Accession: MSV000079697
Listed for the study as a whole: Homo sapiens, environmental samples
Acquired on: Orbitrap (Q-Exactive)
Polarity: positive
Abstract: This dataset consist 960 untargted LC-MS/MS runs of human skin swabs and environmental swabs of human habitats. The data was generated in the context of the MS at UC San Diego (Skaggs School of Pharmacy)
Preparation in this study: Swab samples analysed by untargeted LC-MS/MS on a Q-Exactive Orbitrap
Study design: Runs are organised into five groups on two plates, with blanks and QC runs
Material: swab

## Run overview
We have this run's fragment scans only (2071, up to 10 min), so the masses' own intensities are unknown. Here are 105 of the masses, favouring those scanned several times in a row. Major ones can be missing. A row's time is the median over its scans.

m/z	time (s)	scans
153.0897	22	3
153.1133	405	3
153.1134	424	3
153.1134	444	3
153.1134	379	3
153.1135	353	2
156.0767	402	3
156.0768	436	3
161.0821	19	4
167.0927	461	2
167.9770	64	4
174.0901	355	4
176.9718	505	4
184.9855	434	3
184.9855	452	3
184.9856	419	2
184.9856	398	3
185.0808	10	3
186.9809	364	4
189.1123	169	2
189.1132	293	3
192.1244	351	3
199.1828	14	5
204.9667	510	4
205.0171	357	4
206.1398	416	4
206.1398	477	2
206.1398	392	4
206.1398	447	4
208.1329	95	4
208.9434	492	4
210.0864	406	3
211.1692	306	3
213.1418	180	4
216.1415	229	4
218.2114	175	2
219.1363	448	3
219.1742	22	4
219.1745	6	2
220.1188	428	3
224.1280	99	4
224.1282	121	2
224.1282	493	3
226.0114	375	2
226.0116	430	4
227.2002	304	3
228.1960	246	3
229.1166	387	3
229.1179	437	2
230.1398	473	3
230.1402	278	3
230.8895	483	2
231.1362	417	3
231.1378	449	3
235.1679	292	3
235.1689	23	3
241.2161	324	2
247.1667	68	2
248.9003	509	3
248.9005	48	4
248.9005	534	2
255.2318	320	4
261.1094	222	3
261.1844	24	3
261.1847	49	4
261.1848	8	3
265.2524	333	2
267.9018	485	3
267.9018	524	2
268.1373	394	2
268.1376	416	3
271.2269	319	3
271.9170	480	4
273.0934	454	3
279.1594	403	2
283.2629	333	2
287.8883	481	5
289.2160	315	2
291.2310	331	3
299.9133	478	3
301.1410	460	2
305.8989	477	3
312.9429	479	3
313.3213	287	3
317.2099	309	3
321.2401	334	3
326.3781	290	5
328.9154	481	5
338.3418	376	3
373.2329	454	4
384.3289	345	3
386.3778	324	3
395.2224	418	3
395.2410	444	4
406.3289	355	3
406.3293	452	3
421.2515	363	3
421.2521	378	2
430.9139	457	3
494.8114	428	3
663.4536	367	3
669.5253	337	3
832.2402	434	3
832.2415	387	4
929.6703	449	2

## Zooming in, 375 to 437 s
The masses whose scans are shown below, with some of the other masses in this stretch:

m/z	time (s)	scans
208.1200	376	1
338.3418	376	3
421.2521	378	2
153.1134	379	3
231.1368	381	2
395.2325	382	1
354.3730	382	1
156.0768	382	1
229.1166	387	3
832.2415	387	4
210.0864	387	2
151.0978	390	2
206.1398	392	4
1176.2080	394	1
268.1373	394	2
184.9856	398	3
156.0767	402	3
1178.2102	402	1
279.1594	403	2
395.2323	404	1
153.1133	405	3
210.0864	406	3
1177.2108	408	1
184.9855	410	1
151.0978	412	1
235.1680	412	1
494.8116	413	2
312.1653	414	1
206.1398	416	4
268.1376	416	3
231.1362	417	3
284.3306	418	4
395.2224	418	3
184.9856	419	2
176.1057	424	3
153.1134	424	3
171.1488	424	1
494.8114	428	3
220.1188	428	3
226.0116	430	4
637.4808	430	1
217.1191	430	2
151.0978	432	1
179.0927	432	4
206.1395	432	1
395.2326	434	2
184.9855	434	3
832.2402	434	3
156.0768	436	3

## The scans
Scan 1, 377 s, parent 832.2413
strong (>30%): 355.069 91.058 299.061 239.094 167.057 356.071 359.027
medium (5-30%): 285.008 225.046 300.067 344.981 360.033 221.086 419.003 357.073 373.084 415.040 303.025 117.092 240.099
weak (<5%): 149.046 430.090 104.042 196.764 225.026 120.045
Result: Likely siloxane background ion. Confidence 0.95.

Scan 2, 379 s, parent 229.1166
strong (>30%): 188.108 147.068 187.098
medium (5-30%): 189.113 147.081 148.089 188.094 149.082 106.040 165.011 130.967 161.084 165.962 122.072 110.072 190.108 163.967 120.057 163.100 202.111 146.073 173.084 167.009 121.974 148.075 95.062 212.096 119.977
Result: Small ions: 122.072 C6H8N3+, 110.072 C5H8N3+, 106.040 C5H4N3+. No confident formula. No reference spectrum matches.

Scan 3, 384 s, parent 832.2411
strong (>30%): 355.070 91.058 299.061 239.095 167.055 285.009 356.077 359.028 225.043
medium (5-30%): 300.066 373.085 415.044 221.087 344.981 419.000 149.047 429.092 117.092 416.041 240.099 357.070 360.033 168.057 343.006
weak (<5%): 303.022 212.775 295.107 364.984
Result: Likely siloxane background ion. Confidence 0.95.

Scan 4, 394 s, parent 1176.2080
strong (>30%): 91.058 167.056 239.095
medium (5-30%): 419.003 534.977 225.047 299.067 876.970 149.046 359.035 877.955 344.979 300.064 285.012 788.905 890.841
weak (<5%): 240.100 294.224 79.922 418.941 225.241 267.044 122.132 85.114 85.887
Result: Likely siloxane background ion. Confidence 0.95.

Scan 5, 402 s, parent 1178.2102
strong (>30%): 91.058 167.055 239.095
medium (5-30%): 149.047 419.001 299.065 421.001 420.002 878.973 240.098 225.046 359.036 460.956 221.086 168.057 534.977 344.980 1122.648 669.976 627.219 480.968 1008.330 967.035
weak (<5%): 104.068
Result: Likely siloxane background ion. Confidence 0.95.

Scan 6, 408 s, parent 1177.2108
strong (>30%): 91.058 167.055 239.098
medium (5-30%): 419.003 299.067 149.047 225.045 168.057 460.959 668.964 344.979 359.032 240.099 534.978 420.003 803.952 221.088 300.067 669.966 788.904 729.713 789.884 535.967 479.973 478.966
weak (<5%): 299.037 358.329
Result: Likely siloxane background ion. Confidence 0.95.

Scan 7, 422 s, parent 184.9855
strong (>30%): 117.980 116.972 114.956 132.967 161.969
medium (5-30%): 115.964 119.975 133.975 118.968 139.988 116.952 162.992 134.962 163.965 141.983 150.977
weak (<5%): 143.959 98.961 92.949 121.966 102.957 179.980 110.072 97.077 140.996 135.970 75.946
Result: Likely inorganic or metal-containing ion. Confidence 0.80.

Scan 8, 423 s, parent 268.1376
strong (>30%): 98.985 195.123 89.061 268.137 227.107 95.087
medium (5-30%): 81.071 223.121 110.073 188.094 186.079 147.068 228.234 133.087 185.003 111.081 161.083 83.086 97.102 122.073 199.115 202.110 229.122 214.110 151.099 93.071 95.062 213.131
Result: Tentative composition C10H22NO7+. The call may need more than this one scan.

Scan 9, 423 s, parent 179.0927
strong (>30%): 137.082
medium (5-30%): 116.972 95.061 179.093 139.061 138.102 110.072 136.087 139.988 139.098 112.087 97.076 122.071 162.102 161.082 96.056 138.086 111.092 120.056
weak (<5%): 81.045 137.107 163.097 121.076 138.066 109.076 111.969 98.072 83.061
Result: Likely formula C8H10N4O ([M+H]+, ion C8H11N4O+). Confidence 0.83.
Assigned peaks: m/z 81.045 C4H5N2+ | m/z 95.061 C5H7N2+ | m/z 96.056 C4H6N3+ | m/z 97.076 C5H9N2+ | m/z 110.072 C5H8N3+ | m/z 111.092 C6H11N2+ | m/z 112.087 C5H10N3+ | m/z 120.056 C6H6N3+ | m/z 121.076 C7H9N2+ | m/z 122.071 C6H8N3+ | m/z 136.087 C7H10N3+ | m/z 137.082 C6H9N4+ | m/z 138.066 C6H8N3O+ | m/z 139.061 C5H7N4O+ | m/z 161.082 C8H9N4+ | m/z 179.093 C8H11N4O+ (precursor)

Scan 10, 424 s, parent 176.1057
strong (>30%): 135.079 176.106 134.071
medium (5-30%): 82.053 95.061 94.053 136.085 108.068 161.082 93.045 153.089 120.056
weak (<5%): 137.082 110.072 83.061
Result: Small ions: 134.071 C7H8N3+, 120.056 C6H6N3+. No confident formula. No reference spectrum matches.

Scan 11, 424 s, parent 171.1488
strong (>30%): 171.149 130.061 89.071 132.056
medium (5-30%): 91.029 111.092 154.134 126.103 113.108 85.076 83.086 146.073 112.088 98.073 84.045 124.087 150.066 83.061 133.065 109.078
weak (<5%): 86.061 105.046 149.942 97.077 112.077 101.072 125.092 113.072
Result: Tentative composition C9H19N2O+. A better scan would help confirm this.

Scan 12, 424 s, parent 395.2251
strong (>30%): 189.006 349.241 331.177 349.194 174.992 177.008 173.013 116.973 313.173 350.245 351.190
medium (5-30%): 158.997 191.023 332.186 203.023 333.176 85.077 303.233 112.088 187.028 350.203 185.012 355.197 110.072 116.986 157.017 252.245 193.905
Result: Probably not a sample metabolite as such: calcium adduct ion, CaC16H39N2O4S+. Confidence 0.64.

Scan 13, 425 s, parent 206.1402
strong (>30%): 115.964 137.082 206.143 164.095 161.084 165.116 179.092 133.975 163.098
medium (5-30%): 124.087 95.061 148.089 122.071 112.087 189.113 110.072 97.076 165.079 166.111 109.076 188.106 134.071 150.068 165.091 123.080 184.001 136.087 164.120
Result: Neutral losses: NH3 to 189.113. Small ions: 136.087 C7H10N3+, 134.071 C7H8N3+, 124.087 C6H10N3+, 122.071 C6H8N3+, 112.087 C5H10N3+, 110.072 C5H8N3+, 109.076 C6H9N2+, 97.076 C5H9N2+, 95.061 C5H7N2+. No confident formula. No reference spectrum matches.

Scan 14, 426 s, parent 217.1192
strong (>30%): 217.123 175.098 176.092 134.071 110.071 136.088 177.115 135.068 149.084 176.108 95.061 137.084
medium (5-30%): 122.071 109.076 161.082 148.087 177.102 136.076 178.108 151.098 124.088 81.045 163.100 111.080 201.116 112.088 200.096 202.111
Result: Small ions: 134.071 C7H8N3+, 122.071 C6H8N3+, 110.071 C5H8N3+, 109.076 C6H9N2+, 95.061 C5H7N2+, 81.045 C4H5N2+. No confident formula. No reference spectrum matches.

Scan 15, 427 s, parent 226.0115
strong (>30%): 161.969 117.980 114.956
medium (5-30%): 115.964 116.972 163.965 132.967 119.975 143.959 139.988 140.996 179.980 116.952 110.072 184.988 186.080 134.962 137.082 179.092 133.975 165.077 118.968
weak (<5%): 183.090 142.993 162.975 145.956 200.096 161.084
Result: Likely inorganic or metal-containing ion. Confidence 0.80.

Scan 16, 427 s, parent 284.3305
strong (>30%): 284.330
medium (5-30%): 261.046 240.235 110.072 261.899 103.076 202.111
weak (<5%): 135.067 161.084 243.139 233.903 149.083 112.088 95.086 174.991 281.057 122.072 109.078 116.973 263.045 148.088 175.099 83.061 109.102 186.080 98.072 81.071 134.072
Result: No confident formula. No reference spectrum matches.

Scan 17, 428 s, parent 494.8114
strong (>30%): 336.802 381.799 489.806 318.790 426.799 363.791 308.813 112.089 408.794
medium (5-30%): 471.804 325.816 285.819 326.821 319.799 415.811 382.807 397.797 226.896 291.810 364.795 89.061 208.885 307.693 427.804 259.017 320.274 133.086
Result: Likely inorganic or metal-containing ion. Confidence 0.80.

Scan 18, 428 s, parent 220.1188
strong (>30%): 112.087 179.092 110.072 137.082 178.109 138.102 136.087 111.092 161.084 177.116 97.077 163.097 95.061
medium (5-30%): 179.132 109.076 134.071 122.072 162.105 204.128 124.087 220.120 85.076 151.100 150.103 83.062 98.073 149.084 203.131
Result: Tentative composition C10H14N5O+. Confidence 0.69.
Assigned peaks: m/z 85.076 C4H9N2+ | m/z 95.061 C5H7N2+ | m/z 97.077 C5H9N2+ | m/z 109.076 C6H9N2+ | m/z 110.072 C5H8N3+ | m/z 111.092 C6H11N2+ | m/z 112.087 C5H10N3+ | m/z 122.072 C6H8N3+ | m/z 124.087 C6H10N3+ | m/z 134.071 C7H8N3+ | m/z 136.087 C7H10N3+ | m/z 137.082 C6H9N4+ | m/z 138.102 C7H12N3+ | m/z 150.103 C8H12N3+ | m/z 163.097 C8H11N4+ | m/z 178.109 C8H12N5+ | m/z 179.092 C8H11N4O+ | m/z 220.120 C10H14N5O+ (precursor)

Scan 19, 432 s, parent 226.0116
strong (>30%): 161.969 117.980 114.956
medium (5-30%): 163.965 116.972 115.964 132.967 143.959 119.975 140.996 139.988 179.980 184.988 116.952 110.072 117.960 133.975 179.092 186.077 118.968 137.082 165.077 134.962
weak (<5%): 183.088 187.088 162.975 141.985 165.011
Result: Likely inorganic or metal-containing ion. Confidence 0.80.

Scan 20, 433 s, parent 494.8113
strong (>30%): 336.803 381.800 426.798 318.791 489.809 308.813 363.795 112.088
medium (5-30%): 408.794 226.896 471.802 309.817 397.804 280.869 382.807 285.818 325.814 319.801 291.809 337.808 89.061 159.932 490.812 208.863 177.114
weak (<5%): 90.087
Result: Likely inorganic or metal-containing ion. Confidence 0.80.

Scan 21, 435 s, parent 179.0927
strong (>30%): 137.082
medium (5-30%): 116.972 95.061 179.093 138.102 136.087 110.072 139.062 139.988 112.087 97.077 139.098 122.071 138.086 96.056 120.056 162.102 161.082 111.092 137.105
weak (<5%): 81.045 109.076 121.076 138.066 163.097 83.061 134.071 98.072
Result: Likely formula C8H10N4O ([M+H]+, ion C8H11N4O+). Confidence 0.84.
Assigned peaks: m/z 81.045 C4H5N2+ | m/z 95.061 C5H7N2+ | m/z 96.056 C4H6N3+ | m/z 97.077 C5H9N2+ | m/z 109.076 C6H9N2+ | m/z 110.072 C5H8N3+ | m/z 111.092 C6H11N2+ | m/z 112.087 C5H10N3+ | m/z 120.056 C6H6N3+ | m/z 121.076 C7H9N2+ | m/z 122.071 C6H8N3+ | m/z 136.087 C7H10N3+ | m/z 137.082 C6H9N4+ | m/z 138.066 C6H8N3O+ | m/z 139.062 C5H7N4O+ | m/z 161.082 C8H9N4+ | m/z 179.093 C8H11N4O+ (precursor)

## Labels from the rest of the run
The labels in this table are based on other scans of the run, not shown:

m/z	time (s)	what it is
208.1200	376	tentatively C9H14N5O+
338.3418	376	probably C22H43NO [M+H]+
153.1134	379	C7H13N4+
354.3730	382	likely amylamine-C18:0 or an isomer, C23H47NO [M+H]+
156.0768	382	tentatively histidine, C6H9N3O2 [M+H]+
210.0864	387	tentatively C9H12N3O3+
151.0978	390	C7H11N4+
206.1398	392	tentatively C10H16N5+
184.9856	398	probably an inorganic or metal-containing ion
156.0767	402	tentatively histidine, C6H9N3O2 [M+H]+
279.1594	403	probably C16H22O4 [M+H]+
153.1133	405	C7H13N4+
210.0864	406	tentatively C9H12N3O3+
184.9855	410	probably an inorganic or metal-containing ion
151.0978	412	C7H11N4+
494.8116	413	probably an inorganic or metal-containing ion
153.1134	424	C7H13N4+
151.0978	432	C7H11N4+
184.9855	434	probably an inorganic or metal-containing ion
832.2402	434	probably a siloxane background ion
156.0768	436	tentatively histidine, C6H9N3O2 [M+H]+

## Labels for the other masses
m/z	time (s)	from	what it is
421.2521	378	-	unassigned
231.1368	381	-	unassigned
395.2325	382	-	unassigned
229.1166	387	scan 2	unassigned
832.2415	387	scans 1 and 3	probably a siloxane background ion
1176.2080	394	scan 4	probably a siloxane background ion
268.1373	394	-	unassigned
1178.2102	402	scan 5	probably a siloxane background ion
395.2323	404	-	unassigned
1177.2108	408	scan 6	probably a siloxane background ion
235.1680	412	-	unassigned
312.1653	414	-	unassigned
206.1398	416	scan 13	unassigned
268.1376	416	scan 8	tentatively C10H22NO7+
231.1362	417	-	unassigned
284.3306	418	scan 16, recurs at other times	unassigned (perhaps background, or a peak's tail)
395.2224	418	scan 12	probably a calcium adduct ion
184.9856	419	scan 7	probably an inorganic or metal-containing ion
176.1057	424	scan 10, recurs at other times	unassigned (perhaps background, or a peak's tail)
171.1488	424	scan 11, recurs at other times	tentatively C9H19N2O+ (perhaps background, or a peak's tail)
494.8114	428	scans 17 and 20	probably an inorganic or metal-containing ion
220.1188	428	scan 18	tentatively C10H14N5O+
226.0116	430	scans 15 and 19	probably an inorganic or metal-containing ion
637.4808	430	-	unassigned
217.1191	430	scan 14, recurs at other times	unassigned (perhaps background, or a peak's tail)
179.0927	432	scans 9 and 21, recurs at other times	probably C8H10N4O [M+H]+ (perhaps background, or a peak's tail)
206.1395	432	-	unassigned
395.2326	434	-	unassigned